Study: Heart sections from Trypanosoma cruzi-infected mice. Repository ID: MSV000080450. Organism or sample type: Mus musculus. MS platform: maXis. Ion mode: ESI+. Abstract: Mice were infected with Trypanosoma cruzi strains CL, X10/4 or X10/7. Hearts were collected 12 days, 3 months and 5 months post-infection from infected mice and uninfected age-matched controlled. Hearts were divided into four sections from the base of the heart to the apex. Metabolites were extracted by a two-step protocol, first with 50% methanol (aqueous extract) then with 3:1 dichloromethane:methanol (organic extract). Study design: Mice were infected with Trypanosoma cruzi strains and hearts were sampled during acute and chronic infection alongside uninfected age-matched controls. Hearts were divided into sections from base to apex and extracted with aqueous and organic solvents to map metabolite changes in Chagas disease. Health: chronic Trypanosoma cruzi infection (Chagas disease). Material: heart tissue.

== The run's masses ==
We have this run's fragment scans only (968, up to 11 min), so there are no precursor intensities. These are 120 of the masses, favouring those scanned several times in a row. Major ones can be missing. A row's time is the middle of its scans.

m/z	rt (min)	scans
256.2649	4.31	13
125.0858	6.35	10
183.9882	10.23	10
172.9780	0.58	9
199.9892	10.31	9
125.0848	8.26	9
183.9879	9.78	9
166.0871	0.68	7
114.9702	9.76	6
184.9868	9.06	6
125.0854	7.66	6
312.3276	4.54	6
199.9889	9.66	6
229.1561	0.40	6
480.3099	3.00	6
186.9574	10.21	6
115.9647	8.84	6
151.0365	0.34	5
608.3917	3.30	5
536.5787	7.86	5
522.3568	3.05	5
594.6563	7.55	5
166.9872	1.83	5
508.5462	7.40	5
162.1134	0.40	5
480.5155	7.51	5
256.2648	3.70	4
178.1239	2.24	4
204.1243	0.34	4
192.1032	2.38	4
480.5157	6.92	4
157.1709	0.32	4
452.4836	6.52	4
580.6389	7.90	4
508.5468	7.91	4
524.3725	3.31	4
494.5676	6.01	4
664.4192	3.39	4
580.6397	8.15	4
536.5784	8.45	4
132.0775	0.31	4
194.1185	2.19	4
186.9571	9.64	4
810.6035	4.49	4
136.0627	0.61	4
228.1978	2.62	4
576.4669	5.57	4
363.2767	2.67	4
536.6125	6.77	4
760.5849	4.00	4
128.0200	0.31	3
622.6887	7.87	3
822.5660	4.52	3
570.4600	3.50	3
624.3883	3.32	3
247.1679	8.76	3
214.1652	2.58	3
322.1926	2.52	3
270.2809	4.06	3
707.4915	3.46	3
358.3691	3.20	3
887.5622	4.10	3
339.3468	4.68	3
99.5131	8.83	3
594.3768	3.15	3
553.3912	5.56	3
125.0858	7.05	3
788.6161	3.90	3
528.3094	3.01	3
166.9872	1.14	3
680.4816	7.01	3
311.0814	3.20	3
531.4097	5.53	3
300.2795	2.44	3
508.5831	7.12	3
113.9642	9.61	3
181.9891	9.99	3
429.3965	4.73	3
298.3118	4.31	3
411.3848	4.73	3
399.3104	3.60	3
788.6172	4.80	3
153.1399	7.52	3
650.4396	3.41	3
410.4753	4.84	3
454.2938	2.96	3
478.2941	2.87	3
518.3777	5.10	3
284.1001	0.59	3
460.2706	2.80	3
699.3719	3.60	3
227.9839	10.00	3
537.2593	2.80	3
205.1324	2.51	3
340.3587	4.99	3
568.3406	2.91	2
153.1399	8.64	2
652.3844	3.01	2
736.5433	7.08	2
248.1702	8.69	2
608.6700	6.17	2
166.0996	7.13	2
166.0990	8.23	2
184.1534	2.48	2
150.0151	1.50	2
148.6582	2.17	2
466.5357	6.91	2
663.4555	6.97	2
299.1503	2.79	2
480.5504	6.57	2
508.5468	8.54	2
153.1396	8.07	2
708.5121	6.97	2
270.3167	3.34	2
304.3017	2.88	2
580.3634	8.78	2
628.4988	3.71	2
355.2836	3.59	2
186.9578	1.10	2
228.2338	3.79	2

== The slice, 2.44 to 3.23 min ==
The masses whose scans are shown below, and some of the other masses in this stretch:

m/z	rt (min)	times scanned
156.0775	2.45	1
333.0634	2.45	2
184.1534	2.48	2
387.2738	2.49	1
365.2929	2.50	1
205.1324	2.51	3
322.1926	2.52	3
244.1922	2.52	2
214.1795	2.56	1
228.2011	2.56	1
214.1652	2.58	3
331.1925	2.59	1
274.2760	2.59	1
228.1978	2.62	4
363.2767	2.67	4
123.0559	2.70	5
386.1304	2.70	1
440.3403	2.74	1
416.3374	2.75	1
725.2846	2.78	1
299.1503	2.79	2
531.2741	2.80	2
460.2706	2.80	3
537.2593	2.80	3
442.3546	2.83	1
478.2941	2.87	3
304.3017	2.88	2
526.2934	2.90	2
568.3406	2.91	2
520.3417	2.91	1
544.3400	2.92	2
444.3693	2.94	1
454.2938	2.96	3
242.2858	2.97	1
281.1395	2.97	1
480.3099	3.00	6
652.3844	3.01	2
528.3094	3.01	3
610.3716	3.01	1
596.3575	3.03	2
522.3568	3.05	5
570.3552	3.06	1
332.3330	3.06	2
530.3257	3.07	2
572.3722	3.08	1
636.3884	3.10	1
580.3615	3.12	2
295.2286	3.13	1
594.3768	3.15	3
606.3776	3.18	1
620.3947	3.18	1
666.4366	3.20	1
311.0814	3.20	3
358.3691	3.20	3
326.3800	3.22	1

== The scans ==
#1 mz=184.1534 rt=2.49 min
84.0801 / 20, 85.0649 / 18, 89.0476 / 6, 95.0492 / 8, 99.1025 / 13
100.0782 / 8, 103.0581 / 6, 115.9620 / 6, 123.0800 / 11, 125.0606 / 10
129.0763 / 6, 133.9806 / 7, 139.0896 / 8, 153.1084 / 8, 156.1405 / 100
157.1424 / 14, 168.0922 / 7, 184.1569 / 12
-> No annotation.

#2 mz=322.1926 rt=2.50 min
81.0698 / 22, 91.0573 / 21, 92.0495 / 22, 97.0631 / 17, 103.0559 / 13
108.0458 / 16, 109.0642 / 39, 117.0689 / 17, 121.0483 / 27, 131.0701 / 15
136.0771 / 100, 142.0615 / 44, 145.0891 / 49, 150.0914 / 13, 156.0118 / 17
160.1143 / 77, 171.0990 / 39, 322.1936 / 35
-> Best ion formula, uncertain: C20H24N3O+. Estimated probability 0.87.
Annotated peaks:
- m/z 322.1936 C20H24N3O+ (precursor)
- m/z 150.0914 C9H12NO+ (loss of C11H12N2)
- m/z 145.0891 C10H11N+•
- m/z 136.0771 C8H10NO+ (loss of C12H14N2)
- m/z 109.0642 C7H9O+
- m/z 108.0458 C6H6NO+
- m/z 92.0495 C6H6N+
- m/z 81.0698 C6H9+

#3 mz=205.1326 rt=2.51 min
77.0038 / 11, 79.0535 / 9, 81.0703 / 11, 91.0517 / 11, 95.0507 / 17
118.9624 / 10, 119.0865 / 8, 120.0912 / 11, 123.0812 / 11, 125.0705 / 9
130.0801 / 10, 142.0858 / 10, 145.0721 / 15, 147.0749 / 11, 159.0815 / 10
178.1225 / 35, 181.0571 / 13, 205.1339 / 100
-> Best ion formula, uncertain: C12H17N2O+. This scan alone may not settle the call.

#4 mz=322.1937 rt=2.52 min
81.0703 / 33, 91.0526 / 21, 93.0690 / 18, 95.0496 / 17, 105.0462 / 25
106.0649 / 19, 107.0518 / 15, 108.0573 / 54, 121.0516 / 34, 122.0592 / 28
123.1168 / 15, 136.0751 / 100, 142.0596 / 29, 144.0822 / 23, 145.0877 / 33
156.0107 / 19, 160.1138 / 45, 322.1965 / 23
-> Best ion formula, uncertain: C20H24N3O+. This scan alone may not settle the call. Estimated probability 0.68.
Annotated peaks:
- m/z 144.0822 C10H10N+ (loss of C10H14N2O)
- m/z 136.0751 C8H10NO+ (loss of C12H14N2)
- m/z 123.1168 C9H15+ (loss of C11H9N3O)
- m/z 122.0592 C7H8NO+
- m/z 121.0516 C7H7NO+•
- m/z 108.0573 C7H8O+•
- m/z 106.0649 C7H8N+
- m/z 95.0496 C6H7O+
- m/z 93.0690 C7H9+
- m/z 81.0703 C6H9+

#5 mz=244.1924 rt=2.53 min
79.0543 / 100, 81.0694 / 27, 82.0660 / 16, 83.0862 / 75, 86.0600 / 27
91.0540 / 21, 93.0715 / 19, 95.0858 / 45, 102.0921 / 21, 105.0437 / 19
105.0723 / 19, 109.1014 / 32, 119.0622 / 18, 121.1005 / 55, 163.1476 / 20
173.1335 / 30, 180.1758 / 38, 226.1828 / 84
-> Best ion formula, uncertain: C13H26NO3+. Estimated probability 0.83.
Annotated peaks:
- m/z 180.1758 C12H22N+ (loss of CH2O2 + H2O)
- m/z 173.1335 C13H17+
- m/z 163.1476 C12H19+
- m/z 121.1005 C9H13+
- m/z 109.1014 C8H13+ (loss of C5H13NO3)
- m/z 102.0921 C5H12NO+ (loss of C8H14O2)
- m/z 95.0858 C7H11+ (loss of C6H15NO3)
- m/z 91.0540 C7H7+
- m/z 86.0600 C4H8NO+ (loss of C9H18O2)
- m/z 83.0862 C6H11+ (loss of C7H15NO3)
- m/z 82.0660 C5H8N+ (loss of C8H18O3)
- m/z 81.0694 C6H9+ (loss of C7H17NO3)
- m/z 79.0543 C6H7+

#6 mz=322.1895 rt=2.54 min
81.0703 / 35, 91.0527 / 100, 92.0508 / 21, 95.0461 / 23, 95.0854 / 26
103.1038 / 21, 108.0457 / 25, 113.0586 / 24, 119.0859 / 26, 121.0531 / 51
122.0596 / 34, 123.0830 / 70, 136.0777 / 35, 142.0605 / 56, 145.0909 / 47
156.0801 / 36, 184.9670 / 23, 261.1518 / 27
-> [M+Na]+ of C18H25N3O; best candidate, uncertain: enazadrem, Cc1nc(NCCCCCCc2ccccc2)nc(C)c1O. Some main peaks are unassigned, so the spectrum may be mixed.

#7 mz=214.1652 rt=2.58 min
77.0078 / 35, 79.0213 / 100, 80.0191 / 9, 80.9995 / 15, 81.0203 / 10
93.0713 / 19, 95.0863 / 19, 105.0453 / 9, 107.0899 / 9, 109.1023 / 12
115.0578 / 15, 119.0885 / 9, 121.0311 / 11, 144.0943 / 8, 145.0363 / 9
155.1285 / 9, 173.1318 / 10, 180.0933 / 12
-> By mass alone: 109.1023 C8H13+.

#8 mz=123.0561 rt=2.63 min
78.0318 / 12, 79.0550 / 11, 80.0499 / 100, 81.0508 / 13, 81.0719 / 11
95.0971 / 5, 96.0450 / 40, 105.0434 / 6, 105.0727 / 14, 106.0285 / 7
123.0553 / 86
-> [M+H]+ of C6H6N2O, probably Nicotinamide, NC(=O)c1cccnc1. Estimated probability 0.88.
Annotated peaks:
- m/z 123.0553 C6H7N2O+ (precursor)
- m/z 106.0285 C6H4NO+ (loss of NH3)
- m/z 96.0450 C5H6NO+ (loss of HCN)
- m/z 80.0499 C5H6N+ (loss of HNCO)
Possible structures for C6H6N2O [M+H]+ (probability):
- Nicotinamide, NC(=O)c1cccnc1: 88%
- none of these: 12%

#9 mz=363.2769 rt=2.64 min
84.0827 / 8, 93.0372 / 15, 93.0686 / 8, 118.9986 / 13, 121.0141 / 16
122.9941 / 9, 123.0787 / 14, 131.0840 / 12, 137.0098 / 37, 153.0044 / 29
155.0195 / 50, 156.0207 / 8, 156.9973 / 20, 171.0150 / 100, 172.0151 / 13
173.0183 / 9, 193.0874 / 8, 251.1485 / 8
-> Unknown.

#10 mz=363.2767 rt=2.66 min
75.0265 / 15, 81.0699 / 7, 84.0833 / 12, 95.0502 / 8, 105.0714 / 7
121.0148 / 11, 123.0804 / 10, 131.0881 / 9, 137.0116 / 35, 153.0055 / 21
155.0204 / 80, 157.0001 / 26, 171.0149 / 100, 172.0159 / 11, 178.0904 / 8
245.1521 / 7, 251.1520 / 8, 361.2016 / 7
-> By mass alone: 95.0502 C6H7O+, 81.0699 C6H9+.

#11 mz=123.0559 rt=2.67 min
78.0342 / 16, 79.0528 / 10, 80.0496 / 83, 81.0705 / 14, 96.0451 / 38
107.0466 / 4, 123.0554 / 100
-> [M+H]+ of C6H6N2O, probably Nicotinamide, NC(=O)c1cccnc1. Estimated probability 0.87.
Annotated peaks:
- m/z 123.0554 C6H7N2O+ (precursor)
- m/z 96.0451 C5H6NO+ (loss of HCN)
- m/z 80.0496 C5H6N+ (loss of HNCO)
- m/z 78.0342 C5H4N+ (loss of CH3NO)
Possible structures for C6H6N2O [M+H]+ (probability):
- Nicotinamide, NC(=O)c1cccnc1: 87%
- none of these: 13%

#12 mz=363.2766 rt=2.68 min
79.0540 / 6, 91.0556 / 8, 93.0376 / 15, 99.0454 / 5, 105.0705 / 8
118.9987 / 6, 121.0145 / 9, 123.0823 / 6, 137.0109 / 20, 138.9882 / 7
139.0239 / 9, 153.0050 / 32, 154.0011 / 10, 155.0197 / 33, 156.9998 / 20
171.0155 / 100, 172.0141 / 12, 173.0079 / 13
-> By mass alone: 105.0705 C8H9+, 79.0540 C6H7+.

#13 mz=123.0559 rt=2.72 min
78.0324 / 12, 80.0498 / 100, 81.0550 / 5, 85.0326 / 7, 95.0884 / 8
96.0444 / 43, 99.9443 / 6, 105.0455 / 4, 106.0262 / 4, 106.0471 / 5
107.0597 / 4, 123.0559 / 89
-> [M+H]+ of C6H6N2O, probably Nicotinamide, NC(=O)c1cccnc1. Estimated probability 0.86. Class: Pyridines and derivatives. This scan alone may not settle the call.
Annotated peaks:
- m/z 123.0559 C6H7N2O+ (precursor)
- m/z 105.0455 C6H5N2+ (loss of H2O)
- m/z 96.0444 C5H6NO+ (loss of HCN)
- m/z 80.0498 C5H6N+ (loss of HNCO)
Possible structures for C6H6N2O [M+H]+ (probability):
- Nicotinamide, NC(=O)c1cccnc1: 86%
- none of these: 14%

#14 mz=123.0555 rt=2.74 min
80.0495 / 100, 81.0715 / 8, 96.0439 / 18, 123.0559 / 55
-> [M+H]+ of C6H6N2O, probably Nicotinamide, NC(=O)c1cccnc1. Estimated probability 0.88. Class: Pyridines and derivatives.
Annotated peaks:
- m/z 123.0559 C6H7N2O+ (precursor)
- m/z 96.0439 C5H6NO+ (loss of HCN)
- m/z 80.0495 C5H6N+ (loss of HNCO)
Possible structures for C6H6N2O [M+H]+ (probability):
- Nicotinamide, NC(=O)c1cccnc1: 88%
- none of these: 12%

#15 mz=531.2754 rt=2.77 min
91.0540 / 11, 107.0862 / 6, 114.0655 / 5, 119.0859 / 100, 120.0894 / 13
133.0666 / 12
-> By mass alone: 119.0859 C9H11+, 114.0655 C4H8N3O+, 107.0862 C8H11+, 91.0540 C7H7+.

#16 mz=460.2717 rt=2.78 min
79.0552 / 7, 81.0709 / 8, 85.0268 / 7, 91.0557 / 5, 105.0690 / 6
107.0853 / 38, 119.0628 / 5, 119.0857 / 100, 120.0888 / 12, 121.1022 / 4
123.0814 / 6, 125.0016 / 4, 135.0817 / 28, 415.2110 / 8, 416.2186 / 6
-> Best ion formula, uncertain: C26H38NO6+. This scan alone may not settle the call. Estimated probability 0.89.
Annotated peaks:
- m/z 415.2110 C24H31O6+ (loss of C2H7N)
- m/z 135.0817 C9H11O+
- m/z 123.0814 C8H11O+
- m/z 121.1022 C9H13+
- m/z 119.0857 C9H11+
- m/z 107.0853 C8H11+
- m/z 105.0690 C8H9+
- m/z 81.0709 C6H9+
- m/z 79.0552 C6H7+

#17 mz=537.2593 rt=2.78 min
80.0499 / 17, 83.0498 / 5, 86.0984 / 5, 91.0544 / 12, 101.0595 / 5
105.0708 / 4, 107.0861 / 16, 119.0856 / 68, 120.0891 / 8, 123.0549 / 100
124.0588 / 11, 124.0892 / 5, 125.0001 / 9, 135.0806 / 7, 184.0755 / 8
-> By mass alone: 119.0856 C9H11+, 107.0861 C8H11+, 91.0544 C7H7+, 80.0499 C5H6N+.

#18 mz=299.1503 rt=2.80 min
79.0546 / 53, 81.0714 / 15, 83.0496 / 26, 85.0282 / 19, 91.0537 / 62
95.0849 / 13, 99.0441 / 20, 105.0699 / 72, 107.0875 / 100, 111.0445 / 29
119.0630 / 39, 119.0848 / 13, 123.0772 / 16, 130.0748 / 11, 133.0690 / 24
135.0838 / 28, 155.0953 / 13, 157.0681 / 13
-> Best ion formula, uncertain: C15H23O6+. This ion alone may not settle the call. Some main peaks are unassigned, so the spectrum may be mixed.

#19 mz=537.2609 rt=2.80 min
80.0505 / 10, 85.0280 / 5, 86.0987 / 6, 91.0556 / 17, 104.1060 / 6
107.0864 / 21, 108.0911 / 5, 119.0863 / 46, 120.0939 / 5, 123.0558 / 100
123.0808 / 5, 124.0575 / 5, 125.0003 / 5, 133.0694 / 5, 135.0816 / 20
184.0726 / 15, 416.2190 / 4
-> By mass alone: 135.0816 C9H11O+, 119.0863 C9H11+, 107.0864 C8H11+, 85.0280 C4H5O2+, 80.0505 C5H6N+.

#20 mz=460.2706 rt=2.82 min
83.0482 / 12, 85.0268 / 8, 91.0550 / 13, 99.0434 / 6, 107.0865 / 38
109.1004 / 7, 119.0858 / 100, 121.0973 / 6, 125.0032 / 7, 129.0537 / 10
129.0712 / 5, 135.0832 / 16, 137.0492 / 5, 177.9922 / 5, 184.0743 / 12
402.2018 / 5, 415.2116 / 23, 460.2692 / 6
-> The ion is C26H38NO6+. This scan alone may not settle the call. Estimated probability 0.93.
Annotated peaks:
- m/z 460.2692 C26H38NO6+ (precursor)
- m/z 415.2116 C24H31O6+ (loss of C2H7N)
- m/z 129.0712 C10H9+
- m/z 119.0858 C9H11+
- m/z 109.1004 C8H13+
- m/z 107.0865 C8H11+
- m/z 99.0434 C5H7O2+
- m/z 91.0550 C7H7+
- m/z 83.0482 C5H7O+

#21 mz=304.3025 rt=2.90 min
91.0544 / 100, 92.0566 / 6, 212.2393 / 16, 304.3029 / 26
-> [M]+ of C21H38N; probably Benzododecinium, CCCCCCCCCCCC[N+](C)(C)Cc1ccccc1 or a near isomer. Estimated probability 0.86. Class: Benzene and substituted derivatives. This scan alone may not settle the call.
Annotated peaks:
- m/z 304.3029 C21H38N+ (precursor)
- m/z 91.0544 C7H7+

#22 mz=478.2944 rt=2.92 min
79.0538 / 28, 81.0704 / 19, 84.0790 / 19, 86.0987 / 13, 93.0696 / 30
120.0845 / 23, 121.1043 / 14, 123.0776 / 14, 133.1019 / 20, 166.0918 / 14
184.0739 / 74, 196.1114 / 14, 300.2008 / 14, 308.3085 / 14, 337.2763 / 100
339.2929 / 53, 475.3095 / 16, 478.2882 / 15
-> Best ion formula, uncertain: C23H45NO7P+. Estimated probability 0.58.
Annotated peaks:
- m/z 478.2882 C23H45NO7P+ (precursor)
- m/z 337.2763 C21H37O3+ (loss of C2H8NO4P)
- m/z 184.0739 C5H15NO4P+
- m/z 133.1019 C10H13+
- m/z 93.0696 C7H9+
- m/z 81.0704 C6H9+
- m/z 79.0538 C6H7+

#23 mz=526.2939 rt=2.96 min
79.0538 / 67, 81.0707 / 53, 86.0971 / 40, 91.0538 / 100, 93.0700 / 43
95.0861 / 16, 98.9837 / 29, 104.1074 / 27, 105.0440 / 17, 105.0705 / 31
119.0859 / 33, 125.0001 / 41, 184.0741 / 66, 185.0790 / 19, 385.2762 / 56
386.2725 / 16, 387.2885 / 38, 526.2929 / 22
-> Best ion formula, uncertain: C27H45NO7P+. Estimated probability 0.52.
Annotated peaks:
- m/z 526.2929 C27H45NO7P+ (precursor)
- m/z 387.2885 C25H39O3+ (loss of C2H6NO4P)
- m/z 386.2725 C24H36NO3+ (loss of C3H9O4P)
- m/z 385.2762 C25H37O3+ (loss of C2H8NO4P)
- m/z 184.0741 C5H15NO4P+
- m/z 125.0001 C2H6O4P+
- m/z 119.0859 C9H11+
- m/z 105.0705 C8H9+
- m/z 104.1074 C5H14NO+
- m/z 98.9837 H4O4P+
- m/z 95.0861 C7H11+
- m/z 93.0700 C7H9+
- m/z 91.0538 C7H7+
- m/z 86.0971 C5H12N+
- m/z 81.0707 C6H9+
- m/z 79.0538 C6H7+

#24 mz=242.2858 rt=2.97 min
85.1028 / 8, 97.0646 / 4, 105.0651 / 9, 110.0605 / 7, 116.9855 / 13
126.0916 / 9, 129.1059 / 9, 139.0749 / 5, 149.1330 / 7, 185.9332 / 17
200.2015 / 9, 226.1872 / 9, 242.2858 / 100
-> The ion is C16H36N+. This scan alone may not settle the call.

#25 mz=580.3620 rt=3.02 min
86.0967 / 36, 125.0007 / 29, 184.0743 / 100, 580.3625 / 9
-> C28H55NO9P+; most likely C28H54NO9P as [M+H]+. No structure assigned. Estimated probability 0.93. Class: Glycerophospholipids.
Annotated peaks:
- m/z 580.3625 C28H55NO9P+ (precursor)
- m/z 184.0743 C5H15NO4P+
- m/z 125.0007 C2H6O4P+
- m/z 86.0967 C5H12N+

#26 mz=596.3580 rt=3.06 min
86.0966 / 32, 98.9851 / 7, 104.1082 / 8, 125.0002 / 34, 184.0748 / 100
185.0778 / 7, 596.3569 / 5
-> Likely the lipid PC 20:1;O2 (C28H54NO10P, [M+H]+). Estimated probability 0.77.
Annotated peaks:
- m/z 596.3569 C28H55NO10P+ (precursor)
- m/z 125.0002 C2H6O4P+
- m/z 104.1082 C5H14NO+
- m/z 98.9851 H4O4P+
- m/z 86.0966 C5H12N+

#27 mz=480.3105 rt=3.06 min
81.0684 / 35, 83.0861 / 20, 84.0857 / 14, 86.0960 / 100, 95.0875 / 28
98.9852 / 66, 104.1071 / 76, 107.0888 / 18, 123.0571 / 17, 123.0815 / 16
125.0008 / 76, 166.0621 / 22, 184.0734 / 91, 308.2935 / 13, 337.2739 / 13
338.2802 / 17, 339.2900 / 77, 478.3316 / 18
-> Best ion formula, uncertain: C23H47NO7P+. Estimated probability 0.89. Class: Glycerophospholipids.
Annotated peaks:
- m/z 339.2900 C21H39O3+ (loss of C2H8NO4P)
- m/z 337.2739 C21H37O3+
- m/z 308.2935 C20H38NO+ (loss of C3H9O6P)
- m/z 184.0734 C5H15NO4P+
- m/z 166.0621 C5H13NO3P+
- m/z 125.0008 C2H6O4P+
- m/z 123.0815 C8H11O+
- m/z 104.1071 C5H14NO+
- m/z 98.9852 H4O4P+
- m/z 86.0960 C5H12N+
- m/z 83.0861 C6H11+

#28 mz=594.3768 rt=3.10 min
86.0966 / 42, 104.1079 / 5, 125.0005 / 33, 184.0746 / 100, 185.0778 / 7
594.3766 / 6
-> Likely the lipid PC 21:1;O (C29H57NO9P, [M]+). Estimated probability 0.84.
Annotated peaks:
- m/z 594.3766 C29H57NO9P+ (precursor)
- m/z 184.0746 C5H15NO4P+
- m/z 125.0005 C2H6O4P+
- m/z 104.1079 C5H14NO+
- m/z 86.0966 C5H12N+

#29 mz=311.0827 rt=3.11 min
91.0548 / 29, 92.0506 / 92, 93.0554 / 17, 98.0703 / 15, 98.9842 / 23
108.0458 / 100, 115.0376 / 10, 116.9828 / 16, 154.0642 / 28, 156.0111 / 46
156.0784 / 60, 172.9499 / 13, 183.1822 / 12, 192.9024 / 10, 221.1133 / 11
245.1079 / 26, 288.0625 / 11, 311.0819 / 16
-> [M+H]+ of C12H14N4O4S; best candidate, uncertain: Sulfadoxine, COc1ncnc(NS(=O)(=O)c2ccc(N)cc2)c1OC. Estimated probability 0.58. Class: Benzene and substituted derivatives.
Annotated peaks:
- m/z 311.0819 C12H15N4O4S+ (precursor)
- m/z 156.0111 C6H6NO2S+ (loss of C6H9N3O2)
- m/z 92.0506 C6H6N+
- m/z 91.0548 C7H7+
Possible structures for C12H14N4O4S [M+H]+ (probability):
- Sulfadoxine, COc1ncnc(NS(=O)(=O)c2ccc(N)cc2)c1OC: 58%
- Sulfadimethoxine, COc1cc(NS(=O)(=O)c2ccc(N)cc2)nc(OC)n1: 29%
- sulphamoprine, COc1cc(OC)nc(NS(=O)(=O)c2ccc(N)cc2)n1: 3%
- none of these: 10%

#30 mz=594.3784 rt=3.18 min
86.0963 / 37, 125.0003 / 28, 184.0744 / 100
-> Likely the lipid PC 21:1;O (C29H57NO9P, [M]+). Estimated probability 0.83.
Annotated peaks:
- m/z 184.0744 C5H15NO4P+
- m/z 125.0003 C2H6O4P+
- m/z 86.0963 C5H12N+

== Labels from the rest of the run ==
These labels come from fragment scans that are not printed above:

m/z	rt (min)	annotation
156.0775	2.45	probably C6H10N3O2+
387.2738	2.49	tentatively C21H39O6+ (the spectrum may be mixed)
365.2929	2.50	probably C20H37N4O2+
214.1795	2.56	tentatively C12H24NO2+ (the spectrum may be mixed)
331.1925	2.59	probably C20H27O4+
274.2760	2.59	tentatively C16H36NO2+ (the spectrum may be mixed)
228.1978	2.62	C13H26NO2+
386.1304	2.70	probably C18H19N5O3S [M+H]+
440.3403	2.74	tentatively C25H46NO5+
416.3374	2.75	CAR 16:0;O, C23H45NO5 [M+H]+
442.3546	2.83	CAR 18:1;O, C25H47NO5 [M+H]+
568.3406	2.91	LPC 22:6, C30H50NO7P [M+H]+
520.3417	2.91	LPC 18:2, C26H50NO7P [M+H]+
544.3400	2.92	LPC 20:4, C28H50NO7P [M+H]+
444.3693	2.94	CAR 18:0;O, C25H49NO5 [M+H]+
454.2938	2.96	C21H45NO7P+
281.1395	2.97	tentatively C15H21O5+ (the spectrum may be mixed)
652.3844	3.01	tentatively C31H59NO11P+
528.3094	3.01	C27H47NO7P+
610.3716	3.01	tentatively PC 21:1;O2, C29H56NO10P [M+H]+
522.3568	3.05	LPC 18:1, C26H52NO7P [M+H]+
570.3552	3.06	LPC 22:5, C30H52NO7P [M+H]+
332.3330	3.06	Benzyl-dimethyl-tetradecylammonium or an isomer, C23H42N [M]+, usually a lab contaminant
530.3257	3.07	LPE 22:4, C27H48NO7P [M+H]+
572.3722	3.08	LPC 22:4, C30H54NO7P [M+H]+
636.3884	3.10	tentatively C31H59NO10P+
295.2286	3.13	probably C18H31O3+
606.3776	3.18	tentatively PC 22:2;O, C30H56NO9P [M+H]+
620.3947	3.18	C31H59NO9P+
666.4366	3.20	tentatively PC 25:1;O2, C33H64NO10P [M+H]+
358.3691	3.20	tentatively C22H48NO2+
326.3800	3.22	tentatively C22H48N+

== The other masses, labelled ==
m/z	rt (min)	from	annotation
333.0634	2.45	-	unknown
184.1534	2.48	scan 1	unknown
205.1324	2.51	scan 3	tentatively C12H17N2O+
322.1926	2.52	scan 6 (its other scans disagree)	tentatively enazadrem, C18H25N3O [M+Na]+ (the spectrum may be mixed)
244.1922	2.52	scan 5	tentatively C13H26NO3+
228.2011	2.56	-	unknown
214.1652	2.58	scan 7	unknown
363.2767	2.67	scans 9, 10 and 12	unknown
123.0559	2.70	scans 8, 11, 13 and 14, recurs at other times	likely Nicotinamide, C6H6N2O [M+H]+ (perhaps background, or a peak's tail)
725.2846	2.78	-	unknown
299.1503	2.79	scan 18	tentatively C15H23O6+ (the spectrum may be mixed)
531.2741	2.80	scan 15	unknown
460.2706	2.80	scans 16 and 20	tentatively C26H38NO6+
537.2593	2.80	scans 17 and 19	unknown
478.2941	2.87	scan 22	tentatively C23H45NO7P+
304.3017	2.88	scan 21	likely Benzododecinium or an isomer, C21H38N [M]+, usually a lab contaminant
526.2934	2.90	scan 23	tentatively C27H45NO7P+
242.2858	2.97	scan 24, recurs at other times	probably C16H36N+ (perhaps background, or a peak's tail)
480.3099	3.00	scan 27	tentatively C23H47NO7P+
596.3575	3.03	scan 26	likely PC 20:1;O2, C28H54NO10P [M+H]+
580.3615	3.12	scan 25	probably C28H54NO9P [M+H]+
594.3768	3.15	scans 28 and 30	likely PC 21:1;O, C29H57NO9P [M]+
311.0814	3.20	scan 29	tentatively Sulfadoxine, C12H14N4O4S [M+H]+, often an added standard